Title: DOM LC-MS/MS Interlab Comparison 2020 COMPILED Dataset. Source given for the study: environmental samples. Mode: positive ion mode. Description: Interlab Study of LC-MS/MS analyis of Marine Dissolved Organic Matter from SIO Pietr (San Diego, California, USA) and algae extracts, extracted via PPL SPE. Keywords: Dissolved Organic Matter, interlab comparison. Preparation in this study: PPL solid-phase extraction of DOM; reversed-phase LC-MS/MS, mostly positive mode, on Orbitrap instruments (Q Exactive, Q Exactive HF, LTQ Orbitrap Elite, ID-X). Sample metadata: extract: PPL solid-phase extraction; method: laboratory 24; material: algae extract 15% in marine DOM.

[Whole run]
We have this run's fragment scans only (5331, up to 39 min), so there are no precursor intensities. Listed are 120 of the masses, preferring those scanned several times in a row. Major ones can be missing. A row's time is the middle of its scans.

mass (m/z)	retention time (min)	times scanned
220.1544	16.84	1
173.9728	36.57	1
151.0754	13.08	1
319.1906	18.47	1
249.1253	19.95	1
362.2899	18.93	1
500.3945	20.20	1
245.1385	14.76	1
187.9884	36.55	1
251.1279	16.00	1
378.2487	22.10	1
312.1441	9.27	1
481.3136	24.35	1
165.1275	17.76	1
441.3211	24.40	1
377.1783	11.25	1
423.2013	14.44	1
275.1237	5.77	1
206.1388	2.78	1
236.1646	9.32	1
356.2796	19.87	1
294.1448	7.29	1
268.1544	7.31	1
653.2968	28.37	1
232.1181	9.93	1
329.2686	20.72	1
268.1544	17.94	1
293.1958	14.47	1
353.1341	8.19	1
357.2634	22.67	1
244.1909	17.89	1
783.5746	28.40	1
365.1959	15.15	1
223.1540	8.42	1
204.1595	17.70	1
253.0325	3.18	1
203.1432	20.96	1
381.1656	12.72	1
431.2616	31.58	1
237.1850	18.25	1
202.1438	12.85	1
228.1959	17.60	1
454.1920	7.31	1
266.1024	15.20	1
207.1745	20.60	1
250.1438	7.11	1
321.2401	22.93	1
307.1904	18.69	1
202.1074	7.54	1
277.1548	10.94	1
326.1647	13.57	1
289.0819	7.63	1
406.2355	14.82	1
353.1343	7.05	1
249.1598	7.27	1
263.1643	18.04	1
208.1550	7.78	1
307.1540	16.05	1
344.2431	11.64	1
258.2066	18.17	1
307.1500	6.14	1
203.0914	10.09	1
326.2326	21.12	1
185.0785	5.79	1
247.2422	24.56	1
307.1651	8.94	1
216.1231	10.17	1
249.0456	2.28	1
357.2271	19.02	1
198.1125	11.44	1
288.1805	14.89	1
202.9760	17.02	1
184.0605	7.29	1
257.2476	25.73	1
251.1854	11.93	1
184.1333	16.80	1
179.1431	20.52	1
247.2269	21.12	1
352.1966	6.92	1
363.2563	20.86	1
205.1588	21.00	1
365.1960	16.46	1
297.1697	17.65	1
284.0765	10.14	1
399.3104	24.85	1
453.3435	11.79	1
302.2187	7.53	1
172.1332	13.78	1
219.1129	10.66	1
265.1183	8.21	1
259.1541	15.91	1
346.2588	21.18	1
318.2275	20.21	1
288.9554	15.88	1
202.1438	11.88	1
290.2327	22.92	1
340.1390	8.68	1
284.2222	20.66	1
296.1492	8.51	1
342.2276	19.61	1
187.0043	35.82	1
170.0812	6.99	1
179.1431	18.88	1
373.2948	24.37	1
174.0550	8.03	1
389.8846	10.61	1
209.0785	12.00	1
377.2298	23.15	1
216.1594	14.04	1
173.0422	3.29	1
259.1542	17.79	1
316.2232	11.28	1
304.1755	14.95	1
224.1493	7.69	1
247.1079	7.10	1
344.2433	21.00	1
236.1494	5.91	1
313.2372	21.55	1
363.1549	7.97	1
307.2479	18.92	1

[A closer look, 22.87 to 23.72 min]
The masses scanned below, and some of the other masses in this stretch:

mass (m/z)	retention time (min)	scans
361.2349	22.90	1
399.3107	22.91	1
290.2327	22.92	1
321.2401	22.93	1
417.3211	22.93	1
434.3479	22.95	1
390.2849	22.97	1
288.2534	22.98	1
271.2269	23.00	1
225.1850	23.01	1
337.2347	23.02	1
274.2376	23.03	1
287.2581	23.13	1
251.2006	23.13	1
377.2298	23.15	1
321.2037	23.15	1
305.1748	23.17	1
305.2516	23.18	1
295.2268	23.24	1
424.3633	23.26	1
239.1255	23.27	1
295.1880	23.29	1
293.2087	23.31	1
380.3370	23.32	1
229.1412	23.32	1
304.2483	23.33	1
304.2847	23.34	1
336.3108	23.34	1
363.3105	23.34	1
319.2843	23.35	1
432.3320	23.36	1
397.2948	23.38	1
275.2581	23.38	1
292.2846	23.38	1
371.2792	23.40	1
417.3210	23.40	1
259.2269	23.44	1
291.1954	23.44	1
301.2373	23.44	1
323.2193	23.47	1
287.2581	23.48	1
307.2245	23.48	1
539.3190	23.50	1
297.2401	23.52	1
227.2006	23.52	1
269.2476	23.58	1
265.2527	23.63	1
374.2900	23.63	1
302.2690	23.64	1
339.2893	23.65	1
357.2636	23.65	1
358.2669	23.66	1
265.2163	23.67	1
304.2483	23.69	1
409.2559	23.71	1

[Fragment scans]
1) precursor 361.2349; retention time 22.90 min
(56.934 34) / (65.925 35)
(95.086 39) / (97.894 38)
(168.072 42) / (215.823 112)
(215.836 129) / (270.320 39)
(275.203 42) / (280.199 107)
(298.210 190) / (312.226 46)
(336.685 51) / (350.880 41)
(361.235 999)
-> Tentative composition C20H34NaO4+. This ion alone may not settle the call.

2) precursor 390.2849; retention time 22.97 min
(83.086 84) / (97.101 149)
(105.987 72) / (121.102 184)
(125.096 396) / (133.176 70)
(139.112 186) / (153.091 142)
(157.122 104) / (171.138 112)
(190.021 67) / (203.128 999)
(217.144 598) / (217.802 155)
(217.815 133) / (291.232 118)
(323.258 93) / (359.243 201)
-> Likely formula C20H36O6 ([M+NH4]+, ion C20H40NO6+). Class: Fatty Acyls.
Peak assignments: m/z 83.086 C6H11+ | m/z 97.101 C7H13+ | m/z 121.102 C9H13+ | m/z 125.096 C8H13O+ | m/z 139.112 C9H15O+ | m/z 153.091 C9H13O2+ | m/z 157.122 C9H17O2+ | m/z 171.138 C10H19O2+ | m/z 203.128 C10H19O4+ | m/z 217.144 C11H21O4+ | m/z 291.232 C19H31O2+ | m/z 359.243 C19H35O6+

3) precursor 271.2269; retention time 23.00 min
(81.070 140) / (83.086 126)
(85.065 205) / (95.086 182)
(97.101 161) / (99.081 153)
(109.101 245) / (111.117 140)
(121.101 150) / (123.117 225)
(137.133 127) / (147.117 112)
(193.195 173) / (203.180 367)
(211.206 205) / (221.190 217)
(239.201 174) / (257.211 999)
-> Composition C16H31O3+; not identified further. Class: Fatty Acyls.
Peak assignments: m/z 81.070 C6H9+ | m/z 83.086 C6H11+ | m/z 85.065 C5H9O+ | m/z 95.086 C7H11+ | m/z 97.101 C7H13+ | m/z 99.081 C6H11O+ | m/z 109.101 C8H13+ | m/z 111.117 C8H15+ | m/z 121.101 C9H13+ | m/z 123.117 C9H15+ | m/z 137.133 C10H17+ | m/z 147.117 C11H15+ | m/z 193.195 C14H25+ | m/z 203.180 C15H23+ | m/z 211.206 C14H27O+ | m/z 221.190 C15H25O+ | m/z 239.201 C15H27O2+ | m/z 257.211 C15H29O3+

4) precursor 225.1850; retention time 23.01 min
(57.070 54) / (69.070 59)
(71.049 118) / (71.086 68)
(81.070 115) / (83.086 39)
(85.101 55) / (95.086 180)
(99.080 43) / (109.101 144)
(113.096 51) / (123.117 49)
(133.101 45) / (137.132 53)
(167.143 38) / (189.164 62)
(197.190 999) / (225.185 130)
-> [M+H-H2O]+ of C14H26O3; a weak lead is 5-oxotetradecanoic acid, CCCCCCCCCC(=O)CCCC(=O)O or something close to it. Class: Fatty Acyls.
Peak assignments: m/z 57.070 C4H9+ | m/z 69.070 C5H9+ | m/z 71.049 C4H7O+ | m/z 71.086 C5H11+ | m/z 81.070 C6H9+ | m/z 85.101 C6H13+ | m/z 95.086 C7H11+ | m/z 99.080 C6H11O+ | m/z 109.101 C8H13+ | m/z 113.096 C7H13O+ | m/z 123.117 C9H15+ | m/z 137.132 C10H17+ | m/z 189.164 C14H21+ | m/z 197.190 C13H25O+ | m/z 225.185 precursor
Structure candidates for C14H26O3 [M+H-H2O]+, most likely first: 5-oxotetradecanoic acid, CCCCCCCCCC(=O)CCCC(=O)O, p=0.37 | other, p=0.63

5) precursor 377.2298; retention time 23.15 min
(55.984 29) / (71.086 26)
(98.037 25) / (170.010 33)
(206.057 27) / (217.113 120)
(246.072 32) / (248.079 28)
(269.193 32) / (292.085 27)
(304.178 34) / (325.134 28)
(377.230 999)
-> Tentative composition C20H34NaO5+. This ion alone may not settle the call.

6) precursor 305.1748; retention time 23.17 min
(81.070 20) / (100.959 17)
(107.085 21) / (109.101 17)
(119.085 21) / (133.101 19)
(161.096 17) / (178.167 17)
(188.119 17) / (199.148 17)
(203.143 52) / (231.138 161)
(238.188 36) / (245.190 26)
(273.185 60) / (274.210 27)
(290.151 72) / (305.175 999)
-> Composition C18H25O4+; not identified further.
Peak assignments: m/z 81.070 C6H9+ | m/z 107.085 C8H11+ | m/z 109.101 C8H13+ | m/z 119.085 C9H11+ | m/z 133.101 C10H13+ | m/z 161.096 C11H13O+ | m/z 188.119 C13H16O+• | m/z 199.148 C15H19+ | m/z 203.143 C14H19O+ | m/z 231.138 C15H19O2+ | m/z 290.151 C17H22O4+• | m/z 305.175 precursor

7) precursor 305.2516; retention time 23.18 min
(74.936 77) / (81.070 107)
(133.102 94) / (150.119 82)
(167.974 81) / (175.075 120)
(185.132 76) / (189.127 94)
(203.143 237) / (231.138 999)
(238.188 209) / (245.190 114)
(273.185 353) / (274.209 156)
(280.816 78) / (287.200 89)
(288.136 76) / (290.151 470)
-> Tentative composition C16H34NO4+. What was isolated is the M+1 isotope of that ion.

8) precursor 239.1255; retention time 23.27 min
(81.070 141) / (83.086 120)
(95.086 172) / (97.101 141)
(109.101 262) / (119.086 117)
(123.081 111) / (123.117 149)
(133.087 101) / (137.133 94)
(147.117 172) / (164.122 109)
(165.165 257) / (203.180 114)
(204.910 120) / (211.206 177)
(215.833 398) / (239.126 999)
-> Composition C11H20NaO4+; not identified further. Class: Fatty Acyls. This ion alone may not settle the call.
Peak assignments: m/z 81.070 C6H9+ | m/z 83.086 C6H11+ | m/z 95.086 C7H11+ | m/z 97.101 C7H13+ | m/z 109.101 C8H13+ | m/z 119.086 C9H11+ | m/z 123.081 C8H11O+ | m/z 123.117 C9H15+ | m/z 133.087 C6H13O3+ | m/z 137.133 C10H17+ | m/z 147.117 C11H15+ | m/z 239.126 precursor

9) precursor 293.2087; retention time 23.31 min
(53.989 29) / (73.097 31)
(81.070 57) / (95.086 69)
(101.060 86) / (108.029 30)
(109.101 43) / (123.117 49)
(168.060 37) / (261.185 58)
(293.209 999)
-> Composition C16H30NaO3+; not identified further. This ion alone may not settle the call.
Peak assignments: m/z 81.070 C6H9+ | m/z 95.086 C7H11+ | m/z 101.060 C5H9O2+ | m/z 109.101 C8H13+ | m/z 123.117 C9H15+ | m/z 293.209 precursor

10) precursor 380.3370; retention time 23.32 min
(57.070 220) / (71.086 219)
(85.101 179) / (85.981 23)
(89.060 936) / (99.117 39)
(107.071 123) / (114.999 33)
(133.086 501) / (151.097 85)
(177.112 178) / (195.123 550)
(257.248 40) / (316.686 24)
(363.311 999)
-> Likely 3,6,9,12-Tetraoxatetracosan-1-ol, CCCCCCCCCCCCOCCOCCOCCOCCO or a close isomer (C20H42O5, [M+NH4]+). Class: Organooxygen compounds.
Peak assignments: m/z 57.070 C4H9+ | m/z 71.086 C5H11+ | m/z 85.101 C6H13+ | m/z 107.071 C4H11O3+ | m/z 151.097 C6H15O4+ | m/z 195.123 C8H19O5+ | m/z 363.311 C20H43O5+

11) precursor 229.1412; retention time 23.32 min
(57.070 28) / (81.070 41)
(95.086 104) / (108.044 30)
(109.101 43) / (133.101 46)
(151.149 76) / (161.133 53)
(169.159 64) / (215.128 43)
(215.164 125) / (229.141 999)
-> Fragments with one fitting formula: 57.070 C4H9+.

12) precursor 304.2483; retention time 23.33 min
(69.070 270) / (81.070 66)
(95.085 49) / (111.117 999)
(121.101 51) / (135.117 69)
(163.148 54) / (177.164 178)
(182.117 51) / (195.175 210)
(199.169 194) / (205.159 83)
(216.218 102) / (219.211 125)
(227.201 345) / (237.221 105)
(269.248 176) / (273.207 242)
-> Likely formula C16H30O4 ([M+NH4]+, ion C16H34NO4+).
Peak assignments: m/z 69.070 C5H9+ | m/z 81.070 C6H9+ | m/z 95.085 C7H11+ | m/z 111.117 C8H15+ | m/z 121.101 C9H13+ | m/z 135.117 C10H15+ | m/z 163.148 C12H19+ | m/z 177.164 C13H21+ | m/z 195.175 C13H23O+ | m/z 199.169 C12H23O2+ | m/z 205.159 C14H21O+ | m/z 227.201 C14H27O2+ | m/z 273.207 C15H29O4+

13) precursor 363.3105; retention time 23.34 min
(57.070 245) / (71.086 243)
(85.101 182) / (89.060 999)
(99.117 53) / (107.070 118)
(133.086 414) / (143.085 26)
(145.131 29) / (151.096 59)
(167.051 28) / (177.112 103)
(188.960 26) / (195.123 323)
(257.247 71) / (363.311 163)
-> Elutes with scan 10, and the two masses fit one molecule, C20H42O5, as [M+NH4]+ there and [M+H]+ here. Formula C20H42O5, ion [M+H]+. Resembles 3,6,9,12-Tetraoxatetracosan-1-ol (CCCCCCCCCCCCOCCOCCOCCOCCO) but not peak for peak; possibly an isomer. Chain isomers are possible.
Peak assignments: m/z 57.070 C4H9+ | m/z 71.086 C5H11+ | m/z 85.101 C6H13+ | m/z 99.117 C7H15+ | m/z 107.070 C4H11O3+ | m/z 151.096 C6H15O4+ | m/z 195.123 C8H19O5+ | m/z 257.247 C16H33O2+ | m/z 363.311 precursor

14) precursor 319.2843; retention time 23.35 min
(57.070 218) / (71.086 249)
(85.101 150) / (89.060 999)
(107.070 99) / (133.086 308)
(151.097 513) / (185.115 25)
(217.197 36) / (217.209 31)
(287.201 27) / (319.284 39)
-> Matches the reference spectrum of Triethylene Glycol Monododecyl Ether. Formula C18H38O4, ion [M+H]+, structure CCCCCCCCCCCCOCCOCCOCCO. Chain isomers are possible.
Peak assignments: m/z 57.070 C4H9+ | m/z 71.086 C5H11+ | m/z 85.101 C6H13+ | m/z 107.070 C4H11O3+ | m/z 151.097 C6H15O4+ | m/z 319.284 precursor

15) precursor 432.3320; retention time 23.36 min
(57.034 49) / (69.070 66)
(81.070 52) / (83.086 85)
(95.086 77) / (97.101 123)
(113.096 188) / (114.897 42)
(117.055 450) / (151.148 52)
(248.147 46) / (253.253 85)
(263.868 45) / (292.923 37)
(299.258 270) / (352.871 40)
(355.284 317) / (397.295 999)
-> Composition C23H46NO6+; not identified further.
Peak assignments: m/z 57.034 C3H5O+ | m/z 69.070 C5H9+ | m/z 81.070 C6H9+ | m/z 83.086 C6H11+ | m/z 95.086 C7H11+ | m/z 97.101 C7H13+ | m/z 113.096 C7H13O+ | m/z 117.055 C5H9O3+ | m/z 151.148 C11H19+ | m/z 253.253 C17H33O+ | m/z 299.258 C18H35O3+ | m/z 355.284 C21H39O4+ | m/z 397.295 C23H41O5+

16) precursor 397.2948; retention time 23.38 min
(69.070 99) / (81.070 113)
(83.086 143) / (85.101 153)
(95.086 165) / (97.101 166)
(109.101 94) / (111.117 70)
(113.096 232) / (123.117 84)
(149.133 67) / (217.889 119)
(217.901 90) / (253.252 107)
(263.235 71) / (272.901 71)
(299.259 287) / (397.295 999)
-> Composition C23H41O5+; not identified further.
Peak assignments: m/z 69.070 C5H9+ | m/z 81.070 C6H9+ | m/z 83.086 C6H11+ | m/z 85.101 C6H13+ | m/z 95.086 C7H11+ | m/z 97.101 C7H13+ | m/z 109.101 C8H13+ | m/z 111.117 C8H15+ | m/z 113.096 C7H13O+ | m/z 123.117 C9H15+ | m/z 149.133 C11H17+ | m/z 253.252 C17H33O+ | m/z 299.259 C18H35O3+ | m/z 397.295 precursor

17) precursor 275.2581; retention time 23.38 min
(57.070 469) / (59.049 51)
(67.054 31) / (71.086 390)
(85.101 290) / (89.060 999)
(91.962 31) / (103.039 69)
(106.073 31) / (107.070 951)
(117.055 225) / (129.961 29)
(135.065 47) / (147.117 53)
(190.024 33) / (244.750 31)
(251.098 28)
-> Composition C16H35O3+; not identified further. Class: Organooxygen compounds.
Peak assignments: m/z 57.070 C4H9+ | m/z 59.049 C3H7O+ | m/z 71.086 C5H11+ | m/z 85.101 C6H13+ | m/z 107.070 C4H11O3+

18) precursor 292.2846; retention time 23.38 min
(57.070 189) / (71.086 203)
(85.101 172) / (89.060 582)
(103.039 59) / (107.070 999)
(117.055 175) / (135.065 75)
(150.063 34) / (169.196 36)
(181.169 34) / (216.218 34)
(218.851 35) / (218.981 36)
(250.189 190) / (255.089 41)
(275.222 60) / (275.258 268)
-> [M+NH4]+ of C16H34O3; a weak lead is 2-(2-dodecoxyethoxy)ethanol, CCCCCCCCCCCCOCCOCCO or something close to it. Class: Organooxygen compounds.
Peak assignments: m/z 57.070 C4H9+ | m/z 71.086 C5H11+ | m/z 85.101 C6H13+ | m/z 107.070 C4H11O3+ | m/z 275.258 C16H35O3+

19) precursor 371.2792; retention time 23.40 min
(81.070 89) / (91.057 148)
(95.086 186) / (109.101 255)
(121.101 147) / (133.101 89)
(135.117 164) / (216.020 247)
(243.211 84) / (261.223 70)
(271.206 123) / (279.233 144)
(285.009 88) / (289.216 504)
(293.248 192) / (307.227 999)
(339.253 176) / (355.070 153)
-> Likely formula C21H38O5 ([M+H]+, ion C21H39O5+).
Peak assignments: m/z 81.070 C6H9+ | m/z 95.086 C7H11+ | m/z 109.101 C8H13+ | m/z 121.101 C9H13+ | m/z 133.101 C10H13+ | m/z 135.117 C10H15+ | m/z 243.211 C18H27+ | m/z 271.206 C19H27O+ | m/z 279.233 C18H31O2+ | m/z 289.216 C19H29O2+ | m/z 293.248 C19H33O2+ | m/z 307.227 C19H31O3+ | m/z 339.253 C20H35O4+

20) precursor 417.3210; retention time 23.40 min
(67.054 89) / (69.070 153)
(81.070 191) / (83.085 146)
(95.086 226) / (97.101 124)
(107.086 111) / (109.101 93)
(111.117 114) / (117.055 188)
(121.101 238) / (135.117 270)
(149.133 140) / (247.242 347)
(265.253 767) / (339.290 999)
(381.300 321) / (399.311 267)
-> Tentative composition C23H45O6+.
Peak assignments: m/z 67.054 C5H7+ | m/z 69.070 C5H9+ | m/z 81.070 C6H9+ | m/z 83.085 C6H11+ | m/z 95.086 C7H11+ | m/z 97.101 C7H13+ | m/z 107.086 C8H11+ | m/z 109.101 C8H13+ | m/z 111.117 C8H15+ | m/z 117.055 C5H9O3+ | m/z 121.101 C9H13+ | m/z 135.117 C10H15+ | m/z 149.133 C11H17+ | m/z 265.253 C18H33O+ | m/z 339.290 C21H39O3+ | m/z 381.300 C23H41O4+ | m/z 399.311 C23H43O5+

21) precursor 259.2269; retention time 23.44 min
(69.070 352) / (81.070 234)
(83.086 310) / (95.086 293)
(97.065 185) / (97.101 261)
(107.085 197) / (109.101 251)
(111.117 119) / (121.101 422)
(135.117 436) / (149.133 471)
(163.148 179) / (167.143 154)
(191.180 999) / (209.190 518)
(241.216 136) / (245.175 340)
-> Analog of Methyl 12-hydroxyoctadecanoate (CCCCCCC(O)CCCCCCCCCCC(=O)OC); mass difference -56.0626, -C4H8. That gives C15H30O3 ([M+H]+). Suggests C4H8 fewer (shorter chain). The formula is firmer than the structure.
Peak assignments: m/z 69.070 C5H9+ | m/z 81.070 C6H9+ | m/z 83.086 C6H11+ | m/z 95.086 C7H11+ | m/z 97.065 C6H9O+ | m/z 97.101 C7H13+ | m/z 107.085 C8H11+ | m/z 109.101 C8H13+ | m/z 111.117 C8H15+ | m/z 121.101 C9H13+ | m/z 135.117 C10H15+ | m/z 163.148 C12H19+ | m/z 191.180 C14H23+ | m/z 209.190 C14H25O+

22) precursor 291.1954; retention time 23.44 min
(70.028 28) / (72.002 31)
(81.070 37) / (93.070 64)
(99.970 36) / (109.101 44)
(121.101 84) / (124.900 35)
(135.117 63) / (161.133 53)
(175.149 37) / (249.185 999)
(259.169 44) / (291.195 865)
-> Composition C18H27O3+; not identified further.
Peak assignments: m/z 93.070 C7H9+ | m/z 109.101 C8H13+ | m/z 121.101 C9H13+ | m/z 135.117 C10H15+ | m/z 161.133 C12H17+ | m/z 249.185 C16H25O2+ | m/z 259.169 C17H23O2+ | m/z 291.195 precursor

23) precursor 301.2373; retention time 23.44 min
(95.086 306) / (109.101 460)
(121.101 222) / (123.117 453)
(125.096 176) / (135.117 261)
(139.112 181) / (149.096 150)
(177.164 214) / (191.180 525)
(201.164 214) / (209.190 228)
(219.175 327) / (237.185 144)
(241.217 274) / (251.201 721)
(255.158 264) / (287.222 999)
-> Likely formula C17H32O4 ([M+H]+, ion C17H33O4+).
Peak assignments: m/z 95.086 C7H11+ | m/z 109.101 C8H13+ | m/z 121.101 C9H13+ | m/z 123.117 C9H15+ | m/z 125.096 C8H13O+ | m/z 135.117 C10H15+ | m/z 139.112 C9H15O+ | m/z 149.096 C10H13O+ | m/z 191.180 C14H23+ | m/z 201.164 C15H21+ | m/z 209.190 C14H25O+ | m/z 219.175 C15H23O+ | m/z 237.185 C15H25O2+ | m/z 241.217 C15H29O2+ | m/z 251.201 C16H27O2+ | m/z 287.222 C16H31O4+

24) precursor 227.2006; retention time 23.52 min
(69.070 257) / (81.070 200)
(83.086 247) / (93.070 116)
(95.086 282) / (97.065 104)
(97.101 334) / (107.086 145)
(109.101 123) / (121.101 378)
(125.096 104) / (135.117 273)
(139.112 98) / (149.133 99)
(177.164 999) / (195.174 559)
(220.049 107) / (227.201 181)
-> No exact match. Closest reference: FA 14:1 methyl ester ([M+H]+ 241.2162), shifted by -14.0157 (-CH2). Formula C14H26O2, [M+H]+. Likely change: one CH2 fewer (demethylated form or lower homolog). The formula is firmer than the structure.
Peak assignments: m/z 69.070 C5H9+ | m/z 81.070 C6H9+ | m/z 83.086 C6H11+ | m/z 93.070 C7H9+ | m/z 95.086 C7H11+ | m/z 97.065 C6H9O+ | m/z 97.101 C7H13+ | m/z 107.086 C8H11+ | m/z 109.101 C8H13+ | m/z 121.101 C9H13+ | m/z 125.096 C8H13O+ | m/z 139.112 C9H15O+ | m/z 149.133 C11H17+ | m/z 177.164 C13H21+ | m/z 195.174 C13H23O+ | m/z 227.201 precursor

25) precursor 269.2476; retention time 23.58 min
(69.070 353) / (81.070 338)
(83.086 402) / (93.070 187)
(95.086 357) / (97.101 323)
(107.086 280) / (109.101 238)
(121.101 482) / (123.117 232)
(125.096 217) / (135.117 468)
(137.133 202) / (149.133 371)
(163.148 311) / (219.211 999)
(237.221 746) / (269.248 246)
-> Composition C17H33O2+; not identified further. Class: Fatty Acyls.
Peak assignments: m/z 69.070 C5H9+ | m/z 81.070 C6H9+ | m/z 83.086 C6H11+ | m/z 93.070 C7H9+ | m/z 95.086 C7H11+ | m/z 97.101 C7H13+ | m/z 107.086 C8H11+ | m/z 109.101 C8H13+ | m/z 121.101 C9H13+ | m/z 123.117 C9H15+ | m/z 125.096 C8H13O+ | m/z 135.117 C10H15+ | m/z 137.133 C10H17+ | m/z 219.211 C16H27+ | m/z 237.221 C16H29O+ | m/z 269.248 precursor
Structure candidates for C17H34O3 [M+H-H2O]+, most likely first: methyl 7-hydroxyhexadecanoate, CCCCCCCCCC(O)CCCCCC(=O)OC, p=0.07 | methyl 10-hydroxyhexadecanoate, CCCCCCC(O)CCCCCCCCC(=O)OC, p=0.07 | methyl 8-hydroxyhexadecanoate, CCCCCCCCC(O)CCCCCCC(=O)OC, p=0.06 | methyl 6-hydroxyhexadecanoate, CCCCCCCCCCC(O)CCCCC(=O)OC, p=0.05 | methyl 9-hydroxyhexadecanoate, CCCCCCCC(O)CCCCCCCC(=O)OC, p=0.03 | other, p=0.72

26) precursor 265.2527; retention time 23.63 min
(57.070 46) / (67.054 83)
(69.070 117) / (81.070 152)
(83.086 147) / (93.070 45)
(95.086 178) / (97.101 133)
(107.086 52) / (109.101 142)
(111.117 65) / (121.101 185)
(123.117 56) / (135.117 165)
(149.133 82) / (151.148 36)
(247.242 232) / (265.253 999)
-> Composition C18H33O+; not identified further. Class: Fatty Acyls.
Peak assignments: m/z 57.070 C4H9+ | m/z 67.054 C5H7+ | m/z 69.070 C5H9+ | m/z 81.070 C6H9+ | m/z 83.086 C6H11+ | m/z 93.070 C7H9+ | m/z 95.086 C7H11+ | m/z 97.101 C7H13+ | m/z 107.086 C8H11+ | m/z 109.101 C8H13+ | m/z 111.117 C8H15+ | m/z 121.101 C9H13+ | m/z 123.117 C9H15+ | m/z 135.117 C10H15+ | m/z 149.133 C11H17+ | m/z 151.148 C11H19+ | m/z 247.242 C18H31+ | m/z 265.253 precursor

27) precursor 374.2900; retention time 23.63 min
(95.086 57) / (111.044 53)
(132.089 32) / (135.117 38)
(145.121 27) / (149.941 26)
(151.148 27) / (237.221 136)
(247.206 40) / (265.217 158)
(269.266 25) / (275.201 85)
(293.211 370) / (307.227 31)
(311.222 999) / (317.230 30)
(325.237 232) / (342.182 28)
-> Composition C20H40NO5+; not identified further.
Peak assignments: m/z 95.086 C7H11+ | m/z 111.044 C6H7O2+ | m/z 237.221 C16H29O+ | m/z 265.217 C17H29O2+ | m/z 275.201 C18H27O2+ | m/z 293.211 C18H29O3+ | m/z 311.222 C18H31O4+ | m/z 325.237 C19H33O4+

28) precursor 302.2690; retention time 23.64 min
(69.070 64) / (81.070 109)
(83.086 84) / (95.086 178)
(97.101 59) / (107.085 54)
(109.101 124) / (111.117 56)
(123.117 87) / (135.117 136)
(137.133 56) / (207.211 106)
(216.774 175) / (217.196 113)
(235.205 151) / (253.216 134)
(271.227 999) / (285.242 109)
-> Composition C17H36NO3+; not identified further.
Peak assignments: m/z 69.070 C5H9+ | m/z 81.070 C6H9+ | m/z 83.086 C6H11+ | m/z 95.086 C7H11+ | m/z 97.101 C7H13+ | m/z 107.085 C8H11+ | m/z 109.101 C8H13+ | m/z 111.117 C8H15+ | m/z 123.117 C9H15+ | m/z 135.117 C10H15+ | m/z 137.133 C10H17+ | m/z 207.211 C15H27+ | m/z 217.196 C16H25+ | m/z 235.205 C16H27O+ | m/z 253.216 C16H29O2+ | m/z 271.227 C16H31O3+ | m/z 285.242 C17H33O3+

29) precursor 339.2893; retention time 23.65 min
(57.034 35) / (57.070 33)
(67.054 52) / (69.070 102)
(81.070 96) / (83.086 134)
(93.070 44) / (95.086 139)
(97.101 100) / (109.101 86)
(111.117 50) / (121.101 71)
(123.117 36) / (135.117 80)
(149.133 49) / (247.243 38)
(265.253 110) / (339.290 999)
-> Composition C21H39O3+; not identified further. Class: Glycerolipids.
Peak assignments: m/z 57.034 C3H5O+ | m/z 57.070 C4H9+ | m/z 67.054 C5H7+ | m/z 69.070 C5H9+ | m/z 81.070 C6H9+ | m/z 83.086 C6H11+ | m/z 93.070 C7H9+ | m/z 95.086 C7H11+ | m/z 97.101 C7H13+ | m/z 109.101 C8H13+ | m/z 111.117 C8H15+ | m/z 121.101 C9H13+ | m/z 123.117 C9H15+ | m/z 135.117 C10H15+ | m/z 149.133 C11H17+ | m/z 247.243 C18H31+ | m/z 265.253 C18H33O+ | m/z 339.290 precursor

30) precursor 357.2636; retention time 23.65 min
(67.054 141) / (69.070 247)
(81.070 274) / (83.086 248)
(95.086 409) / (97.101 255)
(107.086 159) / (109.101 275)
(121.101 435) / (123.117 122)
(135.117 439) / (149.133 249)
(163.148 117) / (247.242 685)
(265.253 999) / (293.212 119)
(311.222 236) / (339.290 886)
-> Likely formula C20H36O5 ([M+H]+, ion C20H37O5+).
Peak assignments: m/z 67.054 C5H7+ | m/z 69.070 C5H9+ | m/z 81.070 C6H9+ | m/z 83.086 C6H11+ | m/z 95.086 C7H11+ | m/z 97.101 C7H13+ | m/z 107.086 C8H11+ | m/z 109.101 C8H13+ | m/z 121.101 C9H13+ | m/z 123.117 C9H15+ | m/z 135.117 C10H15+ | m/z 149.133 C11H17+ | m/z 163.148 C12H19+ | m/z 247.242 C18H31+ | m/z 265.253 C18H33O+ | m/z 293.212 C18H29O3+ | m/z 311.222 C18H31O4+

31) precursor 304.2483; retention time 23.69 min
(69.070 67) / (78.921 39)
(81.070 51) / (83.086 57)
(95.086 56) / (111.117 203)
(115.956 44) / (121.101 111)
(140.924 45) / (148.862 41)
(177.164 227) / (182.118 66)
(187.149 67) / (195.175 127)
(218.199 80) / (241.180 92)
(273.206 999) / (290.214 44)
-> Likely formula C16H30O4 ([M+NH4]+, ion C16H34NO4+).
Peak assignments: m/z 69.070 C5H9+ | m/z 81.070 C6H9+ | m/z 83.086 C6H11+ | m/z 95.086 C7H11+ | m/z 111.117 C8H15+ | m/z 121.101 C9H13+ | m/z 177.164 C13H21+ | m/z 187.149 C14H19+ | m/z 195.175 C13H23O+ | m/z 241.180 C14H25O3+ | m/z 273.206 C15H29O4+

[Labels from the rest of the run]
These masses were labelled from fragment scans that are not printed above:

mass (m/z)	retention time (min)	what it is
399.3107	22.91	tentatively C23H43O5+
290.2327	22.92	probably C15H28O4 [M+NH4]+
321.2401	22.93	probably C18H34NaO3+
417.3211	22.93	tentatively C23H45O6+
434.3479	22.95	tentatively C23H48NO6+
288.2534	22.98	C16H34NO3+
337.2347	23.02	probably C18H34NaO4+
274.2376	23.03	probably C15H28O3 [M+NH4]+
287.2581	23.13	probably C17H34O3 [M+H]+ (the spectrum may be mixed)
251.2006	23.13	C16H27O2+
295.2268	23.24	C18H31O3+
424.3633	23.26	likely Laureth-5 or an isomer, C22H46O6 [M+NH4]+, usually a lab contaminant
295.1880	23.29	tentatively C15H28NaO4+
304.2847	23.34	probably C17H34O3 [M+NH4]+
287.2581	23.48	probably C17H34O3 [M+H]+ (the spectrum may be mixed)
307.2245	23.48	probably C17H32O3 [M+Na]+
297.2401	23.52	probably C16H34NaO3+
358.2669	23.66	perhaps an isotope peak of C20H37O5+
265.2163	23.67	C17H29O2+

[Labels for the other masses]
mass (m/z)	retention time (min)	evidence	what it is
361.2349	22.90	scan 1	tentatively C20H34NaO4+
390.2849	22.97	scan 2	probably C20H36O6 [M+NH4]+
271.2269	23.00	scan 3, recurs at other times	C16H31O3+ (perhaps background, or a peak's tail)
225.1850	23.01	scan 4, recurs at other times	tentatively 5-oxotetradecanoic acid or an isomer, C14H26O3 [M+H-H2O]+ (perhaps background, or a peak's tail)
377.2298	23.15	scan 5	tentatively C20H34NaO5+
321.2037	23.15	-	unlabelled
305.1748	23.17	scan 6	C18H25O4+
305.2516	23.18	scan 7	perhaps an isotope peak of C16H34NO4+
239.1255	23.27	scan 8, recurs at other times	probably C11H20NaO4+ (perhaps background, or a peak's tail)
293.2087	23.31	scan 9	probably C16H30NaO3+
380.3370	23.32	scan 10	likely 3,6,9,12-Tetraoxatetracosan-1-ol or an isomer, C20H42O5 [M+NH4]+, usually a lab contaminant
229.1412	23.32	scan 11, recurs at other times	unlabelled (perhaps background, or a peak's tail)
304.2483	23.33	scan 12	probably C16H30O4 [M+NH4]+
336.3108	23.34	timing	probably [M+NH4]+ of the molecule that gives 319.2843 (putatively Triethylene Glycol Monododecyl Ether or an isomer), usually a lab contaminant
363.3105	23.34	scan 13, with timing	probably [M+H]+ of the molecule that gives 380.3370 (likely 3,6,9,12-Tetraoxatetracosan-1-ol or an isomer), usually a lab contaminant
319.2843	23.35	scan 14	putatively Triethylene Glycol Monododecyl Ether or an isomer, C18H38O4 [M+H]+, usually a lab contaminant
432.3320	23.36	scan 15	C23H46NO6+
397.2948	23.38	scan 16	C23H41O5+
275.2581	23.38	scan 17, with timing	probably [M+H]+ of the molecule that gives 292.2846 (tentatively 2-(2-dodecoxyethoxy)ethanol or an isomer), usually a lab contaminant
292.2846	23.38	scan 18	tentatively 2-(2-dodecoxyethoxy)ethanol or an isomer, C16H34O3 [M+NH4]+, usually a lab contaminant
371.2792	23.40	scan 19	probably C21H38O5 [M+H]+
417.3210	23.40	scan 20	tentatively C23H45O6+
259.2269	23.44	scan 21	probably C15H30O3 [M+H]+
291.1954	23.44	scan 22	C18H27O3+
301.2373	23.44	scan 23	probably C17H32O4 [M+H]+
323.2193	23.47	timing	probably [M+Na]+ of the molecule that gives 301.2373 (C17H32O4)
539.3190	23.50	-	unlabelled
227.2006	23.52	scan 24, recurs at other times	probably C14H26O2 [M+H]+ (perhaps background, or a peak's tail)
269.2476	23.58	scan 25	C17H33O2+
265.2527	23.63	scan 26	C18H33O+
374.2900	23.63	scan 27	C20H40NO5+
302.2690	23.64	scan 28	C17H36NO3+
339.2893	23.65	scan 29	C21H39O3+
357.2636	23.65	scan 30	probably C20H36O5 [M+H]+
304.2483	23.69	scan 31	probably C16H30O4 [M+NH4]+
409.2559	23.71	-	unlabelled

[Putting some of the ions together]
- At 23.32 min, 2 masses probably come from one molecule, likely 3,6,9,12-Tetraoxatetracosan-1-ol or an isomer (C20H42O5), usually a lab contaminant: 380.3370 [M+NH4]+ and 363.3105 [M+H]+.
- At 23.35 min, 2 masses probably come from one molecule, putatively Triethylene Glycol Monododecyl Ether or an isomer (C18H38O4), usually a lab contaminant: 319.2843 [M+H]+ and 336.3108 [M+NH4]+.
- At 23.38 min, 2 masses probably come from one molecule, tentatively 2-(2-dodecoxyethoxy)ethanol or an isomer (C16H34O3), usually a lab contaminant: 292.2846 [M+NH4]+ and 275.2581 [M+H]+.
- At 23.44 min, 2 masses probably come from one molecule, C17H32O4: 301.2373 [M+H]+ and 323.2193 [M+Na]+.